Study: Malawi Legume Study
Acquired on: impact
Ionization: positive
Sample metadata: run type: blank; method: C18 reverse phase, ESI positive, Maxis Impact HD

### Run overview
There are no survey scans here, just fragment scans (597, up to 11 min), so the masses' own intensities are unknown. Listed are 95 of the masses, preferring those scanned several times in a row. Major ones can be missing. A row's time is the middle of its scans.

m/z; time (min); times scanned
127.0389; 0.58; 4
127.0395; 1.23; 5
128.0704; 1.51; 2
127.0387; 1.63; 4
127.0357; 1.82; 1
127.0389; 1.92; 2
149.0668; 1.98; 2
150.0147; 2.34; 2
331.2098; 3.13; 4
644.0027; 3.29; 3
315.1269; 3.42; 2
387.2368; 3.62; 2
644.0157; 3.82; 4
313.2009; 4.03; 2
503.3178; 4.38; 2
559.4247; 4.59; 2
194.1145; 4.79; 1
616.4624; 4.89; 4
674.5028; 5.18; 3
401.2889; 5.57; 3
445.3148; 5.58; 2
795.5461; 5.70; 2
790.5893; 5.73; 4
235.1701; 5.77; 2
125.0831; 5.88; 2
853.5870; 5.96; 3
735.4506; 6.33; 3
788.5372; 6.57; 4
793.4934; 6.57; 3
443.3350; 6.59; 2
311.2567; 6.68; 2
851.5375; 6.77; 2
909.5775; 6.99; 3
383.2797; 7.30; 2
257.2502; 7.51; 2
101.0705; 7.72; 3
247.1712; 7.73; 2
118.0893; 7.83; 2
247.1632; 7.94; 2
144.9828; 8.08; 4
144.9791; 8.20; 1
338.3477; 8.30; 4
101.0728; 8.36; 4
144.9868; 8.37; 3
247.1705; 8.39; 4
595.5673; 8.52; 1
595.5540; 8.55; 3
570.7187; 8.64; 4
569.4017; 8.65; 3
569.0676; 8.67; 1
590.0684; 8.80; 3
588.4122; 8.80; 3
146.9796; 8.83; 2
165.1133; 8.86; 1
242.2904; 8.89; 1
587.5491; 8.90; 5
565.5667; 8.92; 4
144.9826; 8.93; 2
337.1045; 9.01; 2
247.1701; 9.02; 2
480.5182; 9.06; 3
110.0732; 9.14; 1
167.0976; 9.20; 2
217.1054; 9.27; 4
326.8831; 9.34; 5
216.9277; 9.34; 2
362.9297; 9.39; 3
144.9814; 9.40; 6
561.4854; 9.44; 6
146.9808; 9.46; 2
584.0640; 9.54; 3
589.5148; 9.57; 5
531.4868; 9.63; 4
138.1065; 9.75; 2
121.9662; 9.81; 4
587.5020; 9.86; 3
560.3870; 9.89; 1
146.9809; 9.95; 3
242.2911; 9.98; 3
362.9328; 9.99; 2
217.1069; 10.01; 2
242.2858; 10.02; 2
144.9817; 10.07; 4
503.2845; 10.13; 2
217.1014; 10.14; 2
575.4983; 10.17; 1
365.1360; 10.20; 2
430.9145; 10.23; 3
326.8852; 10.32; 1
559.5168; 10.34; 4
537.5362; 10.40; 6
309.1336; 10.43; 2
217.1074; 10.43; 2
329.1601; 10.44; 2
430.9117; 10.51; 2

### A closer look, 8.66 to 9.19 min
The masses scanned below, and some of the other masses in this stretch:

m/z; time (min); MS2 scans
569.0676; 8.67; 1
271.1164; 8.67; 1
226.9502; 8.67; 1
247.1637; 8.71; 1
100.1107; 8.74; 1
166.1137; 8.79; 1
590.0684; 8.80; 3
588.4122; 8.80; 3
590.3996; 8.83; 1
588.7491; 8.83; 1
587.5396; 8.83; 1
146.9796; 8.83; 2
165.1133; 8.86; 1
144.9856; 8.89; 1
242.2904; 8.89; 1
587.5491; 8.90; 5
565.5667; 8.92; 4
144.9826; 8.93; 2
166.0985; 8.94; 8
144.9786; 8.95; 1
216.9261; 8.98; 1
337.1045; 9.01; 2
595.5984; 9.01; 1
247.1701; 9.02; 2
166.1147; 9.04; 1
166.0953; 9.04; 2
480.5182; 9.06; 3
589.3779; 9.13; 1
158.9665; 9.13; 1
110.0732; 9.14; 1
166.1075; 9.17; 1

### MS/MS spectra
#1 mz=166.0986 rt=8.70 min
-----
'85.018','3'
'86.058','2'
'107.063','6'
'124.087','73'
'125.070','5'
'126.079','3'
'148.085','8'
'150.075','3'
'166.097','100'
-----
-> Likely formula C8H11N3O ([M+H]+, ion C8H12N3O+).
Peaks:
  124.087 = C6H10N3+ loss of C2H2O
  125.070 = C6H9N2O+ loss of C2H3N
  166.097 = precursor
Structure candidates for C8H11N3O [M+H]+, most likely first:
  N-(2,4-diaminophenyl)acetamide, CC(=O)Nc1ccc(N)cc1N 6%
  CC(=O)Nc1ccc(C)c(N)n1 (in silico) 5%
  CC(=O)Nc1nc(N)ccc1C (in silico) 4%
  CC(=O)Nc1cc(C)cc(N)n1 (in silico) 4%
  something else 81%

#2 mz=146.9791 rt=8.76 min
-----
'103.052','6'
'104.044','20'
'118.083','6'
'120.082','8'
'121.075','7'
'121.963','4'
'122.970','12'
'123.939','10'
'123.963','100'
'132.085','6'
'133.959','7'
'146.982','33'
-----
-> Reads as inorganic or metal-containing ion.

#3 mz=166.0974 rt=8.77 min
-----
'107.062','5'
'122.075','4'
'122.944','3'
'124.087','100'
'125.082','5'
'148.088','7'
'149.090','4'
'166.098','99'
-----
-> Likely formula C8H11N3O ([M+H]+, ion C8H12N3O+).
Peaks:
  124.087 = C6H10N3+ loss of C2H2O
  148.088 = C8H10N3+ loss of H2O
  166.098 = precursor
Structure candidates for C8H11N3O [M+H]+, most likely first:
  N-(2,5-dimethylpyrimidin-4-yl)acetamide, CC(=O)Nc1nc(C)ncc1C (in silico) 9%
  CC(=O)Nc1cnc(C)nc1C (in silico) 4%
  CC(=O)Nc1nc(C)cnc1C (in silico) 4%
  something else 83%

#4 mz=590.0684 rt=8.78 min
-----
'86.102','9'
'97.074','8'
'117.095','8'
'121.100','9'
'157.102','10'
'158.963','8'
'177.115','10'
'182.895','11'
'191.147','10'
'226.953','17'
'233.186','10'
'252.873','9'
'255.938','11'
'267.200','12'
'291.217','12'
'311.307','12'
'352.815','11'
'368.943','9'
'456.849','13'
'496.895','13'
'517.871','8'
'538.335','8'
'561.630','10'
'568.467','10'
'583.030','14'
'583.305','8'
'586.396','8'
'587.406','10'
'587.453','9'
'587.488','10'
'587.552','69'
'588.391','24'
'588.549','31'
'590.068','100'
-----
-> Reads as inorganic or metal-containing ion. This scan alone may not settle the call.

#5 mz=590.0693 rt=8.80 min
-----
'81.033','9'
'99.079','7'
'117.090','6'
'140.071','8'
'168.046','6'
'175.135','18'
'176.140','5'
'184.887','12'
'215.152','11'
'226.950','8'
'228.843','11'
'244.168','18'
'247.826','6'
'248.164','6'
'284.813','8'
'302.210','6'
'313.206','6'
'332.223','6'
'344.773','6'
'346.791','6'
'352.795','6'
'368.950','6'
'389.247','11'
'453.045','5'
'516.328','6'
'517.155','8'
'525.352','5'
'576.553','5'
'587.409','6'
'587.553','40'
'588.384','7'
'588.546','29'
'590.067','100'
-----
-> Reads as inorganic or metal-containing ion. This scan alone may not settle the call.

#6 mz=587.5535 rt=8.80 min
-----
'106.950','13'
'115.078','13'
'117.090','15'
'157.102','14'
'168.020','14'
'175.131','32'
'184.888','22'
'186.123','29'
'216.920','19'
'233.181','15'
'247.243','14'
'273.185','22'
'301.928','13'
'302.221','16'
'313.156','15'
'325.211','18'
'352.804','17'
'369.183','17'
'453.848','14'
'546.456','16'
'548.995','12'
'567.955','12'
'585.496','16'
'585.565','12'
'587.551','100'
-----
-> Tentative composition C36H72N2NaO2+. This ion alone may not settle the call. Much of the strong signal is not assigned to this ion.

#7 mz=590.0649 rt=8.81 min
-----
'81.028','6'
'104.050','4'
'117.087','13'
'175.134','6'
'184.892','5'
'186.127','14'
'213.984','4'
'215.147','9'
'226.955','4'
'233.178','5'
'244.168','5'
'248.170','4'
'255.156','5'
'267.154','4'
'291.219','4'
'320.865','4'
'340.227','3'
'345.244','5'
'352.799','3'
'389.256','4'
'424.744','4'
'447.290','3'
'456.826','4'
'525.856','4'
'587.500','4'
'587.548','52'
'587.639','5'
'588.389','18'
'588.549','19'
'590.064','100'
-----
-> Reads as inorganic or metal-containing ion. This scan alone may not settle the call.

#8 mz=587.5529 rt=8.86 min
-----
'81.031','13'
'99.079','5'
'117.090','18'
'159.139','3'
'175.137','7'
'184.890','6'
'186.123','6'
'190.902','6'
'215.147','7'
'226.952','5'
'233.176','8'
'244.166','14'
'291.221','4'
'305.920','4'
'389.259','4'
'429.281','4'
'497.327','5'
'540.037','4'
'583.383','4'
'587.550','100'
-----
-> Tentative composition C36H72N2NaO2+. This ion alone may not settle the call.

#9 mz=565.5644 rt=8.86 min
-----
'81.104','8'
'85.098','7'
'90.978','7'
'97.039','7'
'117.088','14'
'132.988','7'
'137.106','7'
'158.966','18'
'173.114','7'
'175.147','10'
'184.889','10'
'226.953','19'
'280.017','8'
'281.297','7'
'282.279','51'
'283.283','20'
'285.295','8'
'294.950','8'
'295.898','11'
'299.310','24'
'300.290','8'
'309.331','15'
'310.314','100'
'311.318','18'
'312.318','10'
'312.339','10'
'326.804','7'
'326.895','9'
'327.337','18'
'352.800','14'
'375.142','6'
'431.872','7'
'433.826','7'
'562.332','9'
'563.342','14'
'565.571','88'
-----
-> The ion is C36H73N2O2+. This scan alone may not settle the call. Much of the strong signal is not assigned to this ion.

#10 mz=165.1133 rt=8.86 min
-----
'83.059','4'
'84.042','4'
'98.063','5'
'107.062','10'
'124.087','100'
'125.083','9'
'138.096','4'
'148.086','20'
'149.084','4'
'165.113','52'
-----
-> The ion is C8H13N4+.
Peaks:
  107.062 = C6H7N2+ loss of C2H6N2
  124.087 = C6H10N3+ loss of C2H3N
  125.083 = C5H9N4+ loss of C3H4
  148.086 = C8H10N3+ loss of NH3
  165.113 = precursor

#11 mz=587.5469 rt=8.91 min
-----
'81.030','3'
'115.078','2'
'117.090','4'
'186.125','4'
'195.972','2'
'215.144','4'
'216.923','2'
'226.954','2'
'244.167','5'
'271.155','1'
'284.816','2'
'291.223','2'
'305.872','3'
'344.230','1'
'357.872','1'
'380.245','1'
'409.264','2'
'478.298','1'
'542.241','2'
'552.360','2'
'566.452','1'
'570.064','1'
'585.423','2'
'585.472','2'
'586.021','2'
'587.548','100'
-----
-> Tentative composition C36H72N2NaO2+. This ion alone may not settle the call.

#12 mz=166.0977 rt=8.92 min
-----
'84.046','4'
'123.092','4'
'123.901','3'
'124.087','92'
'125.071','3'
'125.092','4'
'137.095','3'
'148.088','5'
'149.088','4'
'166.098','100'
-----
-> Likely formula C8H11N3O ([M+H]+, ion C8H12N3O+). Likely class: Organonitrogen compounds.
Peaks:
  123.092 = C7H11N2+ loss of HNCO
  124.087 = C6H10N3+ loss of C2H2O
  148.088 = C8H10N3+ loss of H2O
  166.098 = precursor
Structure candidates for C8H11N3O [M+H]+, most likely first:
  N-(4,6-dimethylpyrimidin-2-yl)acetamide, CC(=O)Nc1nc(C)cc(C)n1 5%
  N-(2,5-dimethylpyrimidin-4-yl)acetamide, CC(=O)Nc1nc(C)ncc1C (in silico) 5%
  something else 90%

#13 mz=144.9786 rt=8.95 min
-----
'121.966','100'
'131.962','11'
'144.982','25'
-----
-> Reads as inorganic or metal-containing ion.

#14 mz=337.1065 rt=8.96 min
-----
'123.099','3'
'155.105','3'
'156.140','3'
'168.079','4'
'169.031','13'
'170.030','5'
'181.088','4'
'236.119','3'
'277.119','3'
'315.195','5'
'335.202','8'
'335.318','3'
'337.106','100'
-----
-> Tentative composition C18H18NaO5+. This scan alone may not settle the call.

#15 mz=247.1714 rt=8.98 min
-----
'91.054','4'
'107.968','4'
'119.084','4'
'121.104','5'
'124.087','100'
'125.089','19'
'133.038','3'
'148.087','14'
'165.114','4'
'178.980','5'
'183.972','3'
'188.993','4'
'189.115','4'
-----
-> The ion at 124.087 would be the monomer if this is a proton-bound dimer. Ranked ion formulas (unconfirmed): C16H23O2+ 0.22.

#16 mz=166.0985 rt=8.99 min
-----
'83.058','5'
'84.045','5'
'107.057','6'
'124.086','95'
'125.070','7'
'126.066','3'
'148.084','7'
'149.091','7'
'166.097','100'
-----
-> Likely formula C8H11N3O ([M+H]+, ion C8H12N3O+). Likely class: Organonitrogen compounds.
Peaks:
  84.045 = C4H6NO+ loss of C4H6N2
  124.086 = C6H10N3+ loss of C2H2O
  125.070 = C6H9N2O+ loss of C2H3N
  166.097 = precursor
Structure candidates for C8H11N3O [M+H]+, most likely first:
  N-(4,6-dimethylpyrimidin-2-yl)acetamide, CC(=O)Nc1nc(C)cc(C)n1 5%
  N-(2,5-dimethylpyrimidin-4-yl)acetamide, CC(=O)Nc1nc(C)ncc1C (in silico) 5%
  something else 90%

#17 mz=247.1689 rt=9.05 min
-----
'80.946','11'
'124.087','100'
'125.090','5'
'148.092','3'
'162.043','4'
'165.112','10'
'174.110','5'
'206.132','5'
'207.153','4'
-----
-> Tentative composition C12H19N6+. The call may need more than this one scan.
Peaks:
  124.087 = C6H10N3+ loss of C6H9N3

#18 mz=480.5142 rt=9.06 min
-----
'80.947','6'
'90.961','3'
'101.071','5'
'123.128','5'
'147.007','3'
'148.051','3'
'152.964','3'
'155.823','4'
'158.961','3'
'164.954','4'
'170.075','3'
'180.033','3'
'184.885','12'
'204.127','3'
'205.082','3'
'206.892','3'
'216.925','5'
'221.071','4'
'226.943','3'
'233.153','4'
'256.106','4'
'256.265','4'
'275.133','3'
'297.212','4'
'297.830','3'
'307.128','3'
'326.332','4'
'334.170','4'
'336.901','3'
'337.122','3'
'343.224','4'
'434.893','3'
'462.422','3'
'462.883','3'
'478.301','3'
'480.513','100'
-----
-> Tentative composition C32H66NO+. This scan alone may not settle the call.

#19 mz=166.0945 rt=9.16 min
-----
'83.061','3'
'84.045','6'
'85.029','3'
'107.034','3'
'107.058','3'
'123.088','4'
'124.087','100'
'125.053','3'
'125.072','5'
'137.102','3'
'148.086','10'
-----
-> Low-mass fragments fit 84.045 C4H6NO+. Ranked ion formulas (unconfirmed): C6H13N3NaO+ 0.10.

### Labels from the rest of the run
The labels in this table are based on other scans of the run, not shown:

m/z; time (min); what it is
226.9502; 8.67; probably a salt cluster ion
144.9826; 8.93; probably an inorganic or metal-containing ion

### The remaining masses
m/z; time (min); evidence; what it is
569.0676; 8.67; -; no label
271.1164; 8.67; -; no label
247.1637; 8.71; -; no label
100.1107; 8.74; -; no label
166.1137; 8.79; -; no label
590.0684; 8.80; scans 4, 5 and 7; probably an inorganic or metal-containing ion
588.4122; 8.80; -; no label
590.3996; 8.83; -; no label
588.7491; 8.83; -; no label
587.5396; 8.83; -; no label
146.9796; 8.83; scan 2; probably an inorganic or metal-containing ion
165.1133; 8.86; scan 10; C8H13N4+
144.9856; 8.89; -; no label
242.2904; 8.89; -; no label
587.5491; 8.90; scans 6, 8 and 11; tentatively C36H72N2NaO2+ (the spectrum may be mixed)
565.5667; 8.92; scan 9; probably C36H73N2O2+ (the spectrum may be mixed)
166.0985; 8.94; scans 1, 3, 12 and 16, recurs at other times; probably C8H11N3O [M+H]+ (perhaps background, or a peak's tail)
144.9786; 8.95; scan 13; probably an inorganic or metal-containing ion
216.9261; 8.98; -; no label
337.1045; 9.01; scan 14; tentatively C18H18NaO5+
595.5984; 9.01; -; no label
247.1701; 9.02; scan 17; tentatively C12H19N6+
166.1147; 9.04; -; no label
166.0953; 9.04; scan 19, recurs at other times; no label (perhaps background, or a peak's tail)
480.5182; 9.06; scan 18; tentatively C32H66NO+
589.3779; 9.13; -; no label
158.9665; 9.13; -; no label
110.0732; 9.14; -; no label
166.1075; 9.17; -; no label